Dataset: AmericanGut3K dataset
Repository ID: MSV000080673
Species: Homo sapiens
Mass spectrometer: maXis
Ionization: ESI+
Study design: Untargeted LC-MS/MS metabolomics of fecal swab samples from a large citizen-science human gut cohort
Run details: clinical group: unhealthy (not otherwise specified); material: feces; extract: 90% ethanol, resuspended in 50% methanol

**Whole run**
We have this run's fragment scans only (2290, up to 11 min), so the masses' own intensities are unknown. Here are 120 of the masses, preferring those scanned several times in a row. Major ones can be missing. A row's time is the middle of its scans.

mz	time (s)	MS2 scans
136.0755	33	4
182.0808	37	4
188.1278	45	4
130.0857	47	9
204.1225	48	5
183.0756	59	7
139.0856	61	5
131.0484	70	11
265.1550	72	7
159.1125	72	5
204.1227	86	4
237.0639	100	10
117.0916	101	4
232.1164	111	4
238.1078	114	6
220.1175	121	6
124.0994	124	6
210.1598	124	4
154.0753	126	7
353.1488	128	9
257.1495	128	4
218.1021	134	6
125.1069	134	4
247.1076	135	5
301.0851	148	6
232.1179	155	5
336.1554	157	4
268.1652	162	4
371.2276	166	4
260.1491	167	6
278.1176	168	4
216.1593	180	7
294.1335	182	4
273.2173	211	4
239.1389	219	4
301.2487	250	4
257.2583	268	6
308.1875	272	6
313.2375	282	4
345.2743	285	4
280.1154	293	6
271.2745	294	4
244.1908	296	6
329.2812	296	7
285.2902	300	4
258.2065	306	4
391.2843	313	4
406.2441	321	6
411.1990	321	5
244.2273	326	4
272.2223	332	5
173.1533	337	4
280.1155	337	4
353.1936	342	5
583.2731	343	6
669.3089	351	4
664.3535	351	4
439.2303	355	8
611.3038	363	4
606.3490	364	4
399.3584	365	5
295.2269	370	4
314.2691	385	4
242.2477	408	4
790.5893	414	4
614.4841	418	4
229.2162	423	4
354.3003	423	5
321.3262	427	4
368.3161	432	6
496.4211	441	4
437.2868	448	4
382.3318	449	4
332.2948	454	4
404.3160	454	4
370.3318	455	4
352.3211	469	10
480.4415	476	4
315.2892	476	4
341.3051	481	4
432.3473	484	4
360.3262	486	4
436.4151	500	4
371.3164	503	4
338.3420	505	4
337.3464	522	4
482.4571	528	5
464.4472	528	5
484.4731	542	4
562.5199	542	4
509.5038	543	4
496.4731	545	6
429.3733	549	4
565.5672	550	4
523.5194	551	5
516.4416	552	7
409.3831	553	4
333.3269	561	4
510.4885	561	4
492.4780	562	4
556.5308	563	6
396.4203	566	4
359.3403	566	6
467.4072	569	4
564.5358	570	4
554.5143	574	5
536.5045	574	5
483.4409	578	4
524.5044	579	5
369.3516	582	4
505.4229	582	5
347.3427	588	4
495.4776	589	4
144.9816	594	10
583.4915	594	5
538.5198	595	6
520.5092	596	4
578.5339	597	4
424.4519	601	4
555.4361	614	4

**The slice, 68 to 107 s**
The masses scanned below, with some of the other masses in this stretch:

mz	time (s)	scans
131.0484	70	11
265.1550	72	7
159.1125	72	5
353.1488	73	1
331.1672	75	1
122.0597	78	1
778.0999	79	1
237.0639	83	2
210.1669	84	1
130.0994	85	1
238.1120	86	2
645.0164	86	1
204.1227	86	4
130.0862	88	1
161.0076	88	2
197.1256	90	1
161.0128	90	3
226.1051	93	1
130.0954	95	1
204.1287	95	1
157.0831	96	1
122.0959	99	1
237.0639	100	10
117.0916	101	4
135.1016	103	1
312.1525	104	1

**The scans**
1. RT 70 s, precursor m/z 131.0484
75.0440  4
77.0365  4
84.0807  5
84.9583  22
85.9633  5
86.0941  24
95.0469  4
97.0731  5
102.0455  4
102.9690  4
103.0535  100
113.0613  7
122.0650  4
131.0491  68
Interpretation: Ion formula C9H7O+; adduct and structure open.
Peaks:
- 131.0491 precursor
- 103.0535 C8H7+ (CO lost)

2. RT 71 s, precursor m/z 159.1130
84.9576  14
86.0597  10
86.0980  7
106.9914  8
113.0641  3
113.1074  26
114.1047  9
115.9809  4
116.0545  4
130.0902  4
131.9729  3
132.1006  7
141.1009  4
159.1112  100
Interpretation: Ion formula C7H15N2O2+; adduct and structure open.

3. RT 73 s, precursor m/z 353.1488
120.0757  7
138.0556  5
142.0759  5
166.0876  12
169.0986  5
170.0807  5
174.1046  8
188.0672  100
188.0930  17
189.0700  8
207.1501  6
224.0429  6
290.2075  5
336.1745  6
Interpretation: Ion formula C20H21N2O4+; adduct and structure open. Much of the strong signal is not assigned to this ion.

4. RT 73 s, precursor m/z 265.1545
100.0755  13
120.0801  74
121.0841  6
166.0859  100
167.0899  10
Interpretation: [M+H]+ of C14H20N2O3; a weak lead is 2-(5-aminopentanoylamino)-3-phenylpropanoic acid, NCCCCC(=O)NC(Cc1ccccc1)C(=O)O or something close to it. Likely class: Carboxylic acids and derivatives.
Chance of each structure for C14H20N2O3 [M+H]+:
- 2-(5-aminopentanoylamino)-3-phenylpropanoic acid, NCCCCC(=O)NC(Cc1ccccc1)C(=O)O 24%
- 2-(4-aminopentanoylamino)-3-phenylpropanoic acid, CC(N)CCC(=O)NC(Cc1ccccc1)C(=O)O 11%
- 2-[(4-amino-2-methylbutanoyl)amino]-3-phenylpropanoic acid, CC(CCN)C(=O)NC(Cc1ccccc1)C(=O)O 4%
- something else 61%
Peaks:
- 166.0859 C9H12NO2+ (C5H9NO lost)
- 120.0801 C8H10N+
- 100.0755 C5H10NO+

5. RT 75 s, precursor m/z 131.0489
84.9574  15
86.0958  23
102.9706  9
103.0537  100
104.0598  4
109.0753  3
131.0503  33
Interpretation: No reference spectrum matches. Formula: undetermined. Losses from the precursor: CO to 103.0537. Low-mass fragments fit 103.0537 C8H7+.

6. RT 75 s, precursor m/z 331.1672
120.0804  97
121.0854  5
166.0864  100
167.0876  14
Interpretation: The ion at 166.0864 would be the monomer if this is a proton-bound dimer. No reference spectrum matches. Formula: undetermined. Low-mass fragments fit 166.0864 C9H12NO2+, 120.0804 C8H10N+. Possible markers: 120.0804 (phenylalanine immonium).

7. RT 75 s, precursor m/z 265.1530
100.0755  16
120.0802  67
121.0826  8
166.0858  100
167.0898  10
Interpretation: [M+H]+ of C14H20N2O3; a weak lead is 2-(5-aminopentanoylamino)-3-phenylpropanoic acid, NCCCCC(=O)NC(Cc1ccccc1)C(=O)O or something close to it. Likely class: Carboxylic acids and derivatives.
Chance of each structure for C14H20N2O3 [M+H]+:
- 2-(5-aminopentanoylamino)-3-phenylpropanoic acid, NCCCCC(=O)NC(Cc1ccccc1)C(=O)O 24%
- 2-(4-aminopentanoylamino)-3-phenylpropanoic acid, CC(N)CCC(=O)NC(Cc1ccccc1)C(=O)O 11%
- 2-[(4-amino-2-methylbutanoyl)amino]-3-phenylpropanoic acid, CC(CCN)C(=O)NC(Cc1ccccc1)C(=O)O 4%
- something else 61%
Peaks:
- 166.0858 C9H12NO2+ (C5H9NO lost)
- 120.0802 C8H10N+
- 100.0755 C5H10NO+

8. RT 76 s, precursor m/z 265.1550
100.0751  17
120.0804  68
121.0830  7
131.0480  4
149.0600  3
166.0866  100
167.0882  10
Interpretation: Best ion formula, uncertain: C14H21N2O3+. This scan alone may not settle the call.
Peaks:
- 166.0866 C9H12NO2+ (C5H9NO lost)
- 120.0804 C8H10N+
- 100.0751 C5H10NO+

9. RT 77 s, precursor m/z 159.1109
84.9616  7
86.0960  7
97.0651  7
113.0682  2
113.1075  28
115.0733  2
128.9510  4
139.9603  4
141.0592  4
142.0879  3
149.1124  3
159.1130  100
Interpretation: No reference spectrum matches. Formula: undetermined. Low-mass fragments fit 86.0960 C5H12N+. Possible markers: 86.0960 (leucine or isoleucine immonium).

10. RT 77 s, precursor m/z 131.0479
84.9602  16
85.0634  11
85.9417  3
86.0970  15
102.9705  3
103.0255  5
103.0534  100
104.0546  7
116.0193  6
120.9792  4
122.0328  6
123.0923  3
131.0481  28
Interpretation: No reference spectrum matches. Formula: undetermined. Losses from the precursor: CO to 103.0534. Low-mass fragments fit 103.0534 C8H7+.

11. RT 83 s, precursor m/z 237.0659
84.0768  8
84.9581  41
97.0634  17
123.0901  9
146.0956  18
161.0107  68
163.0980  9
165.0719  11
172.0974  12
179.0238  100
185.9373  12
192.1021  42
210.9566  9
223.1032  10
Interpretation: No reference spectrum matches. Formula: undetermined.

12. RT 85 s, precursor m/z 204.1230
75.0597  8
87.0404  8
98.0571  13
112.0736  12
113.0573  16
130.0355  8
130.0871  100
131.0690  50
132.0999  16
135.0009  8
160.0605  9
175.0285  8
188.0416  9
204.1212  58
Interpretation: Best ion formula, uncertain: C9H18NO4+.

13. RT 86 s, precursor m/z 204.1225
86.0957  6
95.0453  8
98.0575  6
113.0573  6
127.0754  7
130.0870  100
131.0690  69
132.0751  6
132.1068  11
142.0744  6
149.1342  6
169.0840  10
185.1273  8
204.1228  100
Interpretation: Best ion formula, uncertain: C9H18NO4+.

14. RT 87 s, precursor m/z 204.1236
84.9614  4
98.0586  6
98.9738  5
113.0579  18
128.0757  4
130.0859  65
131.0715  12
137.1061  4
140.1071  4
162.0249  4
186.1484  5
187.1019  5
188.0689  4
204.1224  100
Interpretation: Best ion formula, uncertain: C9H18NO4+. This scan alone may not settle the call.
Peaks:
- 204.1224 precursor
- 140.1071 C8H14NO+ (CH2O2 + H2O lost)
- 130.0859 C6H12NO2+ (C3H6O2 lost)

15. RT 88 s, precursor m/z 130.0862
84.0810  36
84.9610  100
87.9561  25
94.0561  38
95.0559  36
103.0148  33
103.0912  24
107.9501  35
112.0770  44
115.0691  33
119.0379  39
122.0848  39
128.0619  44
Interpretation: C6H12NO2+; most likely C6H11NO2 as [M+H]+. No structure assigned.

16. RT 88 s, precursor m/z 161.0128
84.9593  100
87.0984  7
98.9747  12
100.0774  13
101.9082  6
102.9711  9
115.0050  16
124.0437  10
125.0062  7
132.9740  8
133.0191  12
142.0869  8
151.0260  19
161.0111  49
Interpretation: Likely calcium adduct ion: CaC4H9O4+. This scan alone may not settle the call.

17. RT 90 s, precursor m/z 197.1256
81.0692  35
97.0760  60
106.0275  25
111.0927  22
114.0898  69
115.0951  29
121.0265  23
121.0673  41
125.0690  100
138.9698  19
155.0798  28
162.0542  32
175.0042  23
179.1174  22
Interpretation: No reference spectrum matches. Formula: undetermined.

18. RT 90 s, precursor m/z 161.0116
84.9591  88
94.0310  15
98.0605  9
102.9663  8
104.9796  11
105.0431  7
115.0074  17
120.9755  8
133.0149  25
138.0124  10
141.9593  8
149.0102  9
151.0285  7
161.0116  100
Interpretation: Likely calcium adduct ion: CaC4H9O4+. This scan alone may not settle the call.

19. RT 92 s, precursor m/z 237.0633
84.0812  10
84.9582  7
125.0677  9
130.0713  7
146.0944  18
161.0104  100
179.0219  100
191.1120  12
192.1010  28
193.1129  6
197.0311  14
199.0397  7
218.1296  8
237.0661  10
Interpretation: Best ion formula, uncertain: C9H14KN2O3+. This scan alone may not settle the call.
Peaks:
- 197.0311 C6H10KN2O3+ (C3H4 lost)
- 179.0219 C6H8KN2O2+ (C3H6O lost)
- 161.0104 C6H6KN2O+ (C3H8O2 lost)
- 84.0812 C5H10N+

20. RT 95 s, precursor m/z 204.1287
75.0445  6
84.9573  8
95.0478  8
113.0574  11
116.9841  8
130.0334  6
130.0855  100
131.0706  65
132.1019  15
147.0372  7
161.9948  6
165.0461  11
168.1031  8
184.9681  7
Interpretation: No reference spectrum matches. Formula: undetermined.

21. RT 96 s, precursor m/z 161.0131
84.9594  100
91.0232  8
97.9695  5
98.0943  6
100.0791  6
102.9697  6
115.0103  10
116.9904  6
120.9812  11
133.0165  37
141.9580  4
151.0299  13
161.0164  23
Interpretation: Likely calcium adduct ion: CaC4H9O4+.

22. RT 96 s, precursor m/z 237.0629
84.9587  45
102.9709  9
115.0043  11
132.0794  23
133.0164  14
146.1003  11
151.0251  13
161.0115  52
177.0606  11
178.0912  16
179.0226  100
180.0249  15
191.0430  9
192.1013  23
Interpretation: Best ion formula, uncertain: C9H14KN2O3+. This scan alone may not settle the call.

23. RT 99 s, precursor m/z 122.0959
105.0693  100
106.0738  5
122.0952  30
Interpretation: Ion formula C8H12N+; adduct and structure open. Likely class: Benzene and substituted derivatives.
Peaks:
- 122.0952 precursor
- 105.0693 C8H9+ (NH3 lost)

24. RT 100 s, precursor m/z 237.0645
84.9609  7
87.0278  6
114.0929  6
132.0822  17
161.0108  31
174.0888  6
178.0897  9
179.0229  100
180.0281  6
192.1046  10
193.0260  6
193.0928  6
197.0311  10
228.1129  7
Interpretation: Best ion formula, uncertain: C9H14KN2O3+. This scan alone may not settle the call.

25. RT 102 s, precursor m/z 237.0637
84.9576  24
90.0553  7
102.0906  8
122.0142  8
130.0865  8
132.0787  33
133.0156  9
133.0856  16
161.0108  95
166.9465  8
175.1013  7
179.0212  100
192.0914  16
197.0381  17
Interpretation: Best ion formula, uncertain: C9H14KN2O3+.
Peaks:
- 179.0212 C6H8KN2O2+ (C3H6O lost)
- 161.0108 C6H6KN2O+ (C3H8O2 lost)
- 133.0856 C6H13O3+
- 133.0156 C5H6KN2+
- 130.0865 C6H12NO2+
- 102.0906 C5H12NO+
- 90.0553 C3H8NO2+

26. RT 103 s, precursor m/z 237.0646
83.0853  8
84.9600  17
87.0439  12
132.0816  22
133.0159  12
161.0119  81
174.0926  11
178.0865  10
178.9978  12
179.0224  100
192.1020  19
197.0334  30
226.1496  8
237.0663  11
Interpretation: Best ion formula, uncertain: C9H14KN2O3+. This scan alone may not settle the call.

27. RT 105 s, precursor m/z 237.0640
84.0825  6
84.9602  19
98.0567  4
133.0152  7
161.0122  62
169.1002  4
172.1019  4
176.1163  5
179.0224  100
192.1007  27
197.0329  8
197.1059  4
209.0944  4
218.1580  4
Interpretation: Best ion formula, uncertain: C9H14KN2O3+. This scan alone may not settle the call.

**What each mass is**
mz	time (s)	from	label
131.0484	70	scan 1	C9H7O+
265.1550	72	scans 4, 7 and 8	tentatively 2-(5-aminopentanoylamino)-3-phenylpropanoic acid or an isomer, C14H20N2O3 [M+H]+
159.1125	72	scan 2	probably C7H15N2O2+
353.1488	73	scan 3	probably C20H21N2O4+ (the spectrum may be mixed)
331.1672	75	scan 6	unassigned
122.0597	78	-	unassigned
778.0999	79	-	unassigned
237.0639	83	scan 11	unassigned
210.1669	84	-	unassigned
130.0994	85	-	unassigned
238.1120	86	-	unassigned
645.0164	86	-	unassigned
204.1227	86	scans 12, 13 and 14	tentatively C9H18NO4+
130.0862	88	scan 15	probably C6H11NO2 [M+H]+
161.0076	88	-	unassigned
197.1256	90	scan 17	unassigned
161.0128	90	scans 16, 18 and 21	probably a calcium adduct ion
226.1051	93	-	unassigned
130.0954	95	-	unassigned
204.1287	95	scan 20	unassigned
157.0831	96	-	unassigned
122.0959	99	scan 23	C8H12N+
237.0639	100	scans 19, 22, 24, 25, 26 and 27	tentatively C9H14KN2O3+
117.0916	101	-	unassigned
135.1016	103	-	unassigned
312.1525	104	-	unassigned